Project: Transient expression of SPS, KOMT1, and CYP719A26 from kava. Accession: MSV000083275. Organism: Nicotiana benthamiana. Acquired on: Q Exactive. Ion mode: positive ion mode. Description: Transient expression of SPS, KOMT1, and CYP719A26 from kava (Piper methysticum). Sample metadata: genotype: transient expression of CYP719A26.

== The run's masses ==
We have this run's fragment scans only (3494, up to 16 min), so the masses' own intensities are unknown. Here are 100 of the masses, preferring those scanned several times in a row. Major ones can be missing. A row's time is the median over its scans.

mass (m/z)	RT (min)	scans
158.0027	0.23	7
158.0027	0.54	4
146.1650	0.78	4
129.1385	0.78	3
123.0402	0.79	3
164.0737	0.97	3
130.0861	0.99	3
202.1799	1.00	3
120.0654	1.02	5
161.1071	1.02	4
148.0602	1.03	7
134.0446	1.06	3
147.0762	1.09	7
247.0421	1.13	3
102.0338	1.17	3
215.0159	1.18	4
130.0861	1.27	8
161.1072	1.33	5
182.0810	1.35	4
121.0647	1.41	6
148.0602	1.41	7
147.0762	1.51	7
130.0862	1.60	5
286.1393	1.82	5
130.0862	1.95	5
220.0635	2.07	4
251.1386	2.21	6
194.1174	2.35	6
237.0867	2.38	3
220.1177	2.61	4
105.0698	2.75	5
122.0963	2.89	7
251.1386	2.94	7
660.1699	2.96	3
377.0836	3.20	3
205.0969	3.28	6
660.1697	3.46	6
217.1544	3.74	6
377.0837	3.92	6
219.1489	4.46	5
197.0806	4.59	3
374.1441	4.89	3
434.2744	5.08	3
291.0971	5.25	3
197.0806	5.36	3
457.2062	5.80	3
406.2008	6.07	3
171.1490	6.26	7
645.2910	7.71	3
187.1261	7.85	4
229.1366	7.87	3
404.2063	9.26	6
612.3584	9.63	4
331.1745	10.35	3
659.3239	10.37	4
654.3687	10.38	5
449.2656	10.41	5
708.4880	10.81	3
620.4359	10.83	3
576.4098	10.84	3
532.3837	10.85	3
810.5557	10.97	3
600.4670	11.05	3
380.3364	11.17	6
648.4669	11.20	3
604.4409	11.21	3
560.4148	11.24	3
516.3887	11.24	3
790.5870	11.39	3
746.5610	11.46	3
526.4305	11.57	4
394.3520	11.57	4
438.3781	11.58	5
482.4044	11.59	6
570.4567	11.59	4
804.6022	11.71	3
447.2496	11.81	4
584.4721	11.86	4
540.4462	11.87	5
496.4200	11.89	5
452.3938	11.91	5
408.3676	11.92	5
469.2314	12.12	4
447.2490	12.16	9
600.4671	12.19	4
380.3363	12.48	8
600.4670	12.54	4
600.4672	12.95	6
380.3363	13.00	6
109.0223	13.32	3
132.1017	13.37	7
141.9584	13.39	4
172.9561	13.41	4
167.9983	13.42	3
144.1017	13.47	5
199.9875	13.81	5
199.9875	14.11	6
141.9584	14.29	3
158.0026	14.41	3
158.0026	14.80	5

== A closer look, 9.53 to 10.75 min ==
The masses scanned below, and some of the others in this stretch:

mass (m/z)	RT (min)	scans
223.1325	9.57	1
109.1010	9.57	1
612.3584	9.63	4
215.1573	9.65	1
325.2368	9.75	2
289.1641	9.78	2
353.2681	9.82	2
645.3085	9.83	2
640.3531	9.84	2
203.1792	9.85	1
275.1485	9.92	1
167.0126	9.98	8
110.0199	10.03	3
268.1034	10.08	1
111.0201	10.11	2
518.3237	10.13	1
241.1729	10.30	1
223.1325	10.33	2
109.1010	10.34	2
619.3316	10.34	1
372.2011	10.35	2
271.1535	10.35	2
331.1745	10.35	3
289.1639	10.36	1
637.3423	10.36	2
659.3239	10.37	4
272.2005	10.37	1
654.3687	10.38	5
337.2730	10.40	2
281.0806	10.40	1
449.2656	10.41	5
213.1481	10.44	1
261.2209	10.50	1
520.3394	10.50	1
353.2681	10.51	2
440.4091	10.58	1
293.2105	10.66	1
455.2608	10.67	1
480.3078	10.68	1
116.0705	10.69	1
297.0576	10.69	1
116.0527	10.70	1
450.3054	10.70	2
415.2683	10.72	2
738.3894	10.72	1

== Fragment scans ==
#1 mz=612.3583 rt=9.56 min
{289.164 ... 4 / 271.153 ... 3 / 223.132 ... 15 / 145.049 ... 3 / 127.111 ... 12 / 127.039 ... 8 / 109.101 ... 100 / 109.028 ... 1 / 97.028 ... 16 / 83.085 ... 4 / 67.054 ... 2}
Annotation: Ion C28H54NO13+, likely [M+NH4]+ of C28H50O13; structure open. Likely class: Saccharolipids.
Chance of each structure for C28H50O13 [M+NH4]+:
  CCCCCCCC(=O)OCC1OC(OC2(COC(=O)CCCCCCC)OC(CO)C(O)C2O)C(O)C(O)C1O, p=0.07
  CCCCCCCC(=O)OCC1OC(OC2(CO)OC(COC(=O)CCCCCCC)C(O)C2O)C(O)C(O)C1O, p=0.07
  CC(C)CCCCC(=O)OCC1OC(OC2(COC(=O)CCCCC(C)C)OC(CO)C(O)C2O)C(O)C(O)C1O (in silico), p=0.05
  CCCCCCCC(=O)OCC1OC(OC2(CO)OC(CO)C(O)C2OC(=O)CCCCCCC)C(O)C(O)C1O, p=0.05
  CC(C)CCCCC(=O)OCC1OC(OC2(CO)OC(COC(=O)CCCCC(C)C)C(O)C2O)C(O)C(O)C1O (in silico), p=0.04
  something else, p=0.72
Assigned peaks:
  m/z 83.085 C6H11+
  m/z 97.028 C5H5O2+
  m/z 109.101 C8H13+
  m/z 127.039 C6H7O3+
  m/z 127.111 C8H15O+
  m/z 223.132 C13H19O3+
  m/z 289.164 C14H25O6+

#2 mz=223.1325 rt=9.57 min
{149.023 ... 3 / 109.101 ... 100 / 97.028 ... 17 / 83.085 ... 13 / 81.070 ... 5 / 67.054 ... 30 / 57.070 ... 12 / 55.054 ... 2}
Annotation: The ion is C13H19O3+.
Assigned peaks:
  m/z 57.070 C4H9+
  m/z 67.054 C5H7+
  m/z 81.070 C6H9+
  m/z 83.085 C6H11+
  m/z 97.028 C5H5O2+
  m/z 109.101 C8H13+

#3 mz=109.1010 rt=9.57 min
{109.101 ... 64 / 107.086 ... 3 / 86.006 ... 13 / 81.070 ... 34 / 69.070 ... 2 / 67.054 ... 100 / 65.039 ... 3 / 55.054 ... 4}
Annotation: The ion is C8H13+.
Assigned peaks:
  m/z 67.054 C5H7+
  m/z 81.070 C6H9+
  m/z 109.101 C8H13+ (precursor)

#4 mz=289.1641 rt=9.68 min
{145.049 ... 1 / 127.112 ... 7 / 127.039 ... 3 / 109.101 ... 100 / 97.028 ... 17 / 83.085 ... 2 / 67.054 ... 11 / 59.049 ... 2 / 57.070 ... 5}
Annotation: The ion is C14H25O6+.
Assigned peaks:
  m/z 57.070 C4H9+
  m/z 67.054 C5H7+
  m/z 97.028 C5H5O2+
  m/z 109.101 C8H13+
  m/z 127.112 C8H15O+

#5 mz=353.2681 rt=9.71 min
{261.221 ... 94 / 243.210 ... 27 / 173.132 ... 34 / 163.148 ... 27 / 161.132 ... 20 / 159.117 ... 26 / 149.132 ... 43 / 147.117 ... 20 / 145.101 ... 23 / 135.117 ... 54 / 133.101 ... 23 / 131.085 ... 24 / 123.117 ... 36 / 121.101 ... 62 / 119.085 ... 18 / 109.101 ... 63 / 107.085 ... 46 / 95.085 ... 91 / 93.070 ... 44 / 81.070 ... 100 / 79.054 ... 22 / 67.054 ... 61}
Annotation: Lipid MG 18:3 (C21H36O4, [M+H]+); chains and positions are not fixed.
Assigned peaks:
  m/z 67.054 C5H7+
  m/z 79.054 C6H7+
  m/z 81.070 C6H9+
  m/z 93.070 C7H9+
  m/z 95.085 C7H11+
  m/z 107.085 C8H11+
  m/z 109.101 C8H13+
  m/z 119.085 C9H11+
  m/z 121.101 C9H13+
  m/z 123.117 C9H15+
  m/z 131.085 C10H11+
  m/z 133.101 C10H13+
  m/z 135.117 C10H15+
  m/z 145.101 C11H13+
  m/z 147.117 C11H15+
  m/z 149.132 C11H17+
  m/z 159.117 C12H15+
  m/z 161.132 C12H17+
  m/z 163.148 C12H19+
  m/z 173.132 C13H17+
  m/z 243.210 C18H27+
  m/z 261.221 C18H29O+

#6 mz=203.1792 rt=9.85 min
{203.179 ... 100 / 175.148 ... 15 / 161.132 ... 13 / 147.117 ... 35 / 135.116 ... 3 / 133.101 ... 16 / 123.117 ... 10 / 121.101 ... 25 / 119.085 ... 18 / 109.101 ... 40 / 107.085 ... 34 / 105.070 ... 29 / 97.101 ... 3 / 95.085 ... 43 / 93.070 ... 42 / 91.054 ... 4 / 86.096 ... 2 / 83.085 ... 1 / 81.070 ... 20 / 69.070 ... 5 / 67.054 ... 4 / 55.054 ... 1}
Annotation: The ion is C15H23+.
Assigned peaks:
  m/z 67.054 C5H7+
  m/z 69.070 C5H9+
  m/z 81.070 C6H9+
  m/z 91.054 C7H7+
  m/z 93.070 C7H9+
  m/z 95.085 C7H11+
  m/z 97.101 C7H13+
  m/z 105.070 C8H9+
  m/z 107.085 C8H11+
  m/z 109.101 C8H13+
  m/z 119.085 C9H11+
  m/z 121.101 C9H13+
  m/z 123.117 C9H15+
  m/z 133.101 C10H13+
  m/z 135.116 C10H15+
  m/z 147.117 C11H15+
  m/z 161.132 C12H17+
  m/z 175.148 C13H19+
  m/z 203.179 C15H23+ (precursor)

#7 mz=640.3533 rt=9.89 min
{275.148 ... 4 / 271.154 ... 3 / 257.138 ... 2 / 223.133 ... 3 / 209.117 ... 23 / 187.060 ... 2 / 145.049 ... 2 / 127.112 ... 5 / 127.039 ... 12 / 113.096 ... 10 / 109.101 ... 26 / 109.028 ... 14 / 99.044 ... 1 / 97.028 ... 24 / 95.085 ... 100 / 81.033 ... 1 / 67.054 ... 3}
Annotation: Tentatively CCC(C)CCCC(=O)OC1C(OC2(CO)OC(COC(C)=O)C(O)C2O)OC(CO)C(O)C1OC(=O)CCCC(C)C or a related isomer (C29H50O14, [M+NH4]+). Likely class: Saccharolipids.
Assigned peaks:
  m/z 95.085 C7H11+
  m/z 97.028 C5H5O2+
  m/z 109.028 C6H5O2+
  m/z 109.101 C8H13+
  m/z 113.096 C7H13O+
  m/z 127.039 C6H7O3+
  m/z 127.112 C8H15O+
  m/z 209.117 C12H17O3+
  m/z 275.148 C13H23O6+

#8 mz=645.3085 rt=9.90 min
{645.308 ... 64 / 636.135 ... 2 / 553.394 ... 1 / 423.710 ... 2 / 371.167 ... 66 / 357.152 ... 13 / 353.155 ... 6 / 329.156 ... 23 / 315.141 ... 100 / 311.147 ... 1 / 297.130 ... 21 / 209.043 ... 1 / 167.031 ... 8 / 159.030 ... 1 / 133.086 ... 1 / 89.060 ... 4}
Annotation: Appears at about the same time as scan 7, and the two masses fit one molecule, C29H50O14, as [M+NH4]+ there and [M+Na]+ here. Tentatively CCC(C)CCCC(=O)OC1C(OC2(CO)OC(COC(C)=O)C(O)C2O)OC(CO)C(O)C1OC(=O)CCCC(C)C or a related isomer (C29H50O14, [M+Na]+).
Chance of each structure for C29H50O14 [M+Na]+:
  CCC(C)CCCC(=O)OC1C(OC2(CO)OC(COC(C)=O)C(O)C2O)OC(CO)C(O)C1OC(=O)CCCC(C)C, p=0.17
  something else, p=0.83
Assigned peaks:
  m/z 89.060 C4H9O2+
  m/z 167.031 C6H8NaO4+
  m/z 297.130 C13H22NaO6+
  m/z 315.141 C13H24NaO7+
  m/z 329.156 C14H26NaO7+
  m/z 357.152 C15H26NaO8+
  m/z 371.167 C16H28NaO8+
  m/z 645.308 C29H50NaO14+ (precursor)

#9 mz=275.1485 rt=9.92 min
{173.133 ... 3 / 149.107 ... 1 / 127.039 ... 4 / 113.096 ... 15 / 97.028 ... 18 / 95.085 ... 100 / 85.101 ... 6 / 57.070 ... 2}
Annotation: The ion is C13H23O6+.
Assigned peaks:
  m/z 85.101 C6H13+
  m/z 95.085 C7H11+
  m/z 97.028 C5H5O2+
  m/z 113.096 C7H13O+

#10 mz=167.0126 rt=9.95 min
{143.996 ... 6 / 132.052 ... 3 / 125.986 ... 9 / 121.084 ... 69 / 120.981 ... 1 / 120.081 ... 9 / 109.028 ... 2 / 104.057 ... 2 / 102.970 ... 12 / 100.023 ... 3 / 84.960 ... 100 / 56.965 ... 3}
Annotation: Reads as inorganic or metal-containing ion. This scan alone may not settle the call.

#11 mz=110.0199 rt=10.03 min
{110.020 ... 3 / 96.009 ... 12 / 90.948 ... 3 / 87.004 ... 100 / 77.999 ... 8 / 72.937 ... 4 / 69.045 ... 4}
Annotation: Reads as inorganic or metal-containing ion.

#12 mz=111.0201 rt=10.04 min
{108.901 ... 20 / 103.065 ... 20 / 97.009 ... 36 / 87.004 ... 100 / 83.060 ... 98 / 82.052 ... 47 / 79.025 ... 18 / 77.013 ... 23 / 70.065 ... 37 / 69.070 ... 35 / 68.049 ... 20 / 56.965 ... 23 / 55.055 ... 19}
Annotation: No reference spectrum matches. Formula: undetermined.

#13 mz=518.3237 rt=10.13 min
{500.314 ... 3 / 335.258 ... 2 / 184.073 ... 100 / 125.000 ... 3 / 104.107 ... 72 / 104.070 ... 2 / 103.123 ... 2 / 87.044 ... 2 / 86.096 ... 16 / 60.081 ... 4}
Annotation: Lipid: LPC 18:3 (C26H48NO7P, [M+H]+).
Assigned peaks:
  m/z 60.081 C3H10N+
  m/z 86.096 C5H12N+
  m/z 104.107 C5H14NO+
  m/z 184.073 C5H15NO4P+

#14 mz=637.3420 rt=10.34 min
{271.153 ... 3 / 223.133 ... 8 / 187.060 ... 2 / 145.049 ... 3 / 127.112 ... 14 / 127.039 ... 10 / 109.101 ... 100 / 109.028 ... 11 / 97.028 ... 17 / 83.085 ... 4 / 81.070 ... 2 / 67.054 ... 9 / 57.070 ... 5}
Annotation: Tentatively CCC(C)CCCC(=O)OC1C(OC2(CO)OC(COC(C)=O)C(O)C2O)OC(CO)C(O)C1OC(=O)CCCC(C)CC or a related isomer (C30H52O14, [M+H]+). Likely class: Saccharolipids.
Assigned peaks:
  m/z 57.070 C4H9+
  m/z 67.054 C5H7+
  m/z 97.028 C5H5O2+
  m/z 109.028 C6H5O2+
  m/z 109.101 C8H13+
  m/z 127.039 C6H7O3+
  m/z 127.112 C8H15O+
  m/z 223.133 C13H19O3+

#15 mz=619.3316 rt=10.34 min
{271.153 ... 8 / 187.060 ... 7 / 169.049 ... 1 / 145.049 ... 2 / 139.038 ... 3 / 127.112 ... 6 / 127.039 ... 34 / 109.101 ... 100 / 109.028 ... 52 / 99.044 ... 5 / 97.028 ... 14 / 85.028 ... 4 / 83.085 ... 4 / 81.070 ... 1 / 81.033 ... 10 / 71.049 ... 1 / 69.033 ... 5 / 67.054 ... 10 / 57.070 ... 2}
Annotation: Comes out with scan 14, and together they fit one molecule, C30H52O14, as [M+H]+ there and [M+H-H2O]+ here. Tentatively CCC(C)CCCC(=O)OC1C(OC2(CO)OC(COC(C)=O)C(O)C2O)OC(CO)C(O)C1OC(=O)CCCC(C)CC or a related isomer (C30H52O14, [M+H-H2O]+). Likely class: Saccharolipids.
Assigned peaks:
  m/z 67.054 C5H7+
  m/z 69.033 C4H5O+
  m/z 81.033 C5H5O+
  m/z 83.085 C6H11+
  m/z 97.028 C5H5O2+
  m/z 99.044 C5H7O2+
  m/z 109.028 C6H5O2+
  m/z 109.101 C8H13+
  m/z 127.039 C6H7O3+
  m/z 127.112 C8H15O+
  m/z 187.060 C8H11O5+
  m/z 271.153 C14H23O5+

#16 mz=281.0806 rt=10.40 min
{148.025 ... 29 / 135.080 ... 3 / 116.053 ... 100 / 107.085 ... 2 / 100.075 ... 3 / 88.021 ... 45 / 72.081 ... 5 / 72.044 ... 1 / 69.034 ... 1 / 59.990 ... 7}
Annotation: [M+H]+ of C10H20N2OS3, probably S-(diethylcarbamothioylsulfanyl) N,N-diethylcarbamothioate, CCN(CC)C(=O)SSC(=S)N(CC)CC.
Chance of each structure for C10H20N2OS3 [M+H]+:
  S-(diethylcarbamothioylsulfanyl) N,N-diethylcarbamothioate, CCN(CC)C(=O)SSC(=S)N(CC)CC, p=0.73
  something else, p=0.27
Assigned peaks:
  m/z 59.990 CH2NS+
  m/z 72.081 C4H10N+ from *N(CC)CC
  m/z 88.021 C3H6NS+
  m/z 116.053 C5H10NS+ from *C(=S)N(CC)CC
  m/z 148.025 C5H10NS2+ from *SC(=S)N(CC)CC

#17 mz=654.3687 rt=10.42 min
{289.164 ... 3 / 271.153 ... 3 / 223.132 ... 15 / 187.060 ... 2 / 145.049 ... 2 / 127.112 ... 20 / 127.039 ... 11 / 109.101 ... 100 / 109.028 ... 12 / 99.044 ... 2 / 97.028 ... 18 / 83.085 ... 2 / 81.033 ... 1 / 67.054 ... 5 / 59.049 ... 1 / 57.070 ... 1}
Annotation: Appears at about the same time as scan 14, and the two masses fit one molecule, C30H52O14, as [M+H]+ there and [M+NH4]+ here. Tentatively CCC(C)CCCC(=O)OC1C(OC2(CO)OC(COC(C)=O)C(O)C2O)OC(CO)C(O)C1OC(=O)CCCC(C)CC or a related isomer (C30H52O14, [M+NH4]+).
Chance of each structure for C30H52O14 [M+NH4]+:
  CCC(C)CCCC(=O)OC1C(OC2(CO)OC(COC(C)=O)C(O)C2O)OC(CO)C(O)C1OC(=O)CCCC(C)CC, p=0.13
  something else, p=0.87
Assigned peaks:
  m/z 67.054 C5H7+
  m/z 97.028 C5H5O2+
  m/z 109.028 C6H5O2+
  m/z 109.101 C8H13+
  m/z 127.039 C6H7O3+
  m/z 127.112 C8H15O+
  m/z 223.132 C13H19O3+

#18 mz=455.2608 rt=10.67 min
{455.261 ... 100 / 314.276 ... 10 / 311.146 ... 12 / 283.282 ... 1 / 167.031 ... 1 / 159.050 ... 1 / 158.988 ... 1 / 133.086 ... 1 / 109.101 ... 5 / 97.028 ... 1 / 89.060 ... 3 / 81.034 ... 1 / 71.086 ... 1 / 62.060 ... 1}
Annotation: Ion C22H40NaO8+, likely [M+Na]+ of C22H40O8; structure open. This ion alone may not settle the call.
Assigned peaks:
  m/z 71.086 C5H11+
  m/z 81.034 C5H5O+
  m/z 89.060 C4H9O2+
  m/z 97.028 C5H5O2+
  m/z 109.101 C8H13+
  m/z 133.086 C6H13O3+
  m/z 167.031 C6H8NaO4+
  m/z 311.146 C14H24NaO6+
  m/z 455.261 C22H40NaO8+ (precursor)

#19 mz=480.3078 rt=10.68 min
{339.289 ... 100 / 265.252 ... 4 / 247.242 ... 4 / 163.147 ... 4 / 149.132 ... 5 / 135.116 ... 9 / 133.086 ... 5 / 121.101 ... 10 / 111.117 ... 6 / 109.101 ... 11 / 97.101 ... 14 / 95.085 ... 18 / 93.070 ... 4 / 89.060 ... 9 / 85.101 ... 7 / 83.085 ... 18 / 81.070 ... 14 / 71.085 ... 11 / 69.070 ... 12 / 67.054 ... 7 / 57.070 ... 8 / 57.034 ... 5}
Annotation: Fragments are those of a lysophosphatidylethanolamine. Mass fits LPE 18:1, C23H46NO7P, as [M+H]+.
Assigned peaks:
  m/z 57.034 C3H5O+
  m/z 57.070 C4H9+
  m/z 67.054 C5H7+
  m/z 69.070 C5H9+
  m/z 71.085 C5H11+
  m/z 81.070 C6H9+
  m/z 83.085 C6H11+
  m/z 85.101 C6H13+
  m/z 89.060 C4H9O2+
  m/z 95.085 C7H11+
  m/z 97.101 C7H13+
  m/z 109.101 C8H13+
  m/z 111.117 C8H15+
  m/z 121.101 C9H13+
  m/z 133.086 C6H13O3+
  m/z 135.116 C10H15+
  m/z 149.132 C11H17+
  m/z 265.252 C18H33O+
  m/z 339.289 C21H39O3+

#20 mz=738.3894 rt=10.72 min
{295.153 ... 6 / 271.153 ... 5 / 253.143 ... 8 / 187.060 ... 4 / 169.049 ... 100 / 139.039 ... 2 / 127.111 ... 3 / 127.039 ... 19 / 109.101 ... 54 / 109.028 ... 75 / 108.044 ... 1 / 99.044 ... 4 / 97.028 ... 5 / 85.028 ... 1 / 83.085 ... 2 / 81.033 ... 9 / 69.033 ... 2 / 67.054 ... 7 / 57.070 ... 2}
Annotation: Ion C34H60NO16+, likely [M+NH4]+ of C34H56O16; structure open.
Assigned peaks:
  m/z 67.054 C5H7+
  m/z 81.033 C5H5O+
  m/z 97.028 C5H5O2+
  m/z 109.028 C6H5O2+
  m/z 109.101 C8H13+
  m/z 127.039 C6H7O3+
  m/z 169.049 C8H9O4+
  m/z 253.143 C14H21O4+
  m/z 271.153 C14H23O5+
  m/z 295.153 C16H23O5+

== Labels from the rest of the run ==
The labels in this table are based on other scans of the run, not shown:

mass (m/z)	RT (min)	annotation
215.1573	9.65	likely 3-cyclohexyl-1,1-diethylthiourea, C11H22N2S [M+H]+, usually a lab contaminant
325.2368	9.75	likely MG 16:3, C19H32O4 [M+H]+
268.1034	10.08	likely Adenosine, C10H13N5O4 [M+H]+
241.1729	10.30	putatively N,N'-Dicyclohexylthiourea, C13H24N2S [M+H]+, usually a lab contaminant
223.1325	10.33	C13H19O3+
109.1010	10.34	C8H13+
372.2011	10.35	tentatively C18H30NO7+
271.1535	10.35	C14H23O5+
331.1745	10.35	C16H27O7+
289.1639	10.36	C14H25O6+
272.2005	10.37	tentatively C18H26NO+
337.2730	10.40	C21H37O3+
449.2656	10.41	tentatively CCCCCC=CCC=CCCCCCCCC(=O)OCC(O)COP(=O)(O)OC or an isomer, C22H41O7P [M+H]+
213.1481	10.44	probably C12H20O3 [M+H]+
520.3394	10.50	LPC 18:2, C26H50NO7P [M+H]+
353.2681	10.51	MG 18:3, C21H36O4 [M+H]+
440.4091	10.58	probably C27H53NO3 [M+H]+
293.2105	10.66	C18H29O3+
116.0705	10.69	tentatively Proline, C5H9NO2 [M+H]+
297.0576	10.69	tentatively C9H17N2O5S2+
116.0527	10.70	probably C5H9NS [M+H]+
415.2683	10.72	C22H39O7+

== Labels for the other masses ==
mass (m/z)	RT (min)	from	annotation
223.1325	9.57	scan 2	C13H19O3+
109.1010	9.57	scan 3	C8H13+
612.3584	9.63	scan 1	probably C28H50O13 [M+NH4]+
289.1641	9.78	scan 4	C14H25O6+
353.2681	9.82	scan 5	MG 18:3, C21H36O4 [M+H]+
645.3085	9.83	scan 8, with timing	probably [M+Na]+ of the molecule that gives 640.3531 (C29H50O14)
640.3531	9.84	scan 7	tentatively CCC(C)CCCC(=O)OC1C(OC2(CO)OC(COC(C)=O)C(O)C2O)OC(CO)C(O)C1OC(=O)CCCC(C)C or an isomer, C29H50O14 [M+NH4]+
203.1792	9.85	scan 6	C15H23+
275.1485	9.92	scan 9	C13H23O6+
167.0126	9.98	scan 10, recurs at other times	probably an inorganic or metal-containing ion (perhaps background, or a peak's tail)
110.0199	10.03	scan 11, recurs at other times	probably an inorganic or metal-containing ion (perhaps background, or a peak's tail)
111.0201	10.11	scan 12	no label
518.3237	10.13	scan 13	LPC 18:3, C26H48NO7P [M+H]+
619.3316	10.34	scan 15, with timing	probably [M+H-H2O]+ of the molecule that gives 637.3423 (C30H52O14)
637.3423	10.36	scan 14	tentatively CCC(C)CCCC(=O)OC1C(OC2(CO)OC(COC(C)=O)C(O)C2O)OC(CO)C(O)C1OC(=O)CCCC(C)CC or an isomer, C30H52O14 [M+H]+
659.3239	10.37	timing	probably [M+Na]+ of the molecule that gives 637.3423 (C30H52O14)
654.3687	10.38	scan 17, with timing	probably [M+NH4]+ of the molecule that gives 637.3423 (C30H52O14)
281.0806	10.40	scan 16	likely S-(diethylcarbamothioylsulfanyl) N,N-diethylcarbamothioate, C10H20N2OS3 [M+H]+, usually a lab contaminant
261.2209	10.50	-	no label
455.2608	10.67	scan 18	probably C22H40O8 [M+Na]+
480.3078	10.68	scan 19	LPE 18:1, C23H46NO7P [M+H]+
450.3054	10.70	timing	probably [M+NH4]+ of the molecule that gives 455.2608 (C22H40O8)
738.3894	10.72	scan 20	probably C34H56O16 [M+NH4]+

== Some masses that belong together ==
- At 9.84 min, 2 masses probably come from one molecule, tentatively CCC(C)CCCC(=O)OC1C(OC2(CO)OC(COC(C)=O)C(O)C2O)OC(CO)C(O)C1OC(=O)CCCC(C)C or an isomer (C29H50O14): 640.3531 [M+NH4]+ and 645.3085 [M+Na]+.
- At 10.36 min, 4 masses probably come from one molecule, tentatively CCC(C)CCCC(=O)OC1C(OC2(CO)OC(COC(C)=O)C(O)C2O)OC(CO)C(O)C1OC(=O)CCCC(C)CC or an isomer (C30H52O14): 637.3423 [M+H]+, 659.3239 [M+Na]+, 654.3687 [M+NH4]+ and 619.3316 [M+H-H2O]+.
- At 10.67 min, 2 masses probably come from one molecule, C22H40O8: 455.2608 [M+Na]+ and 450.3054 [M+NH4]+.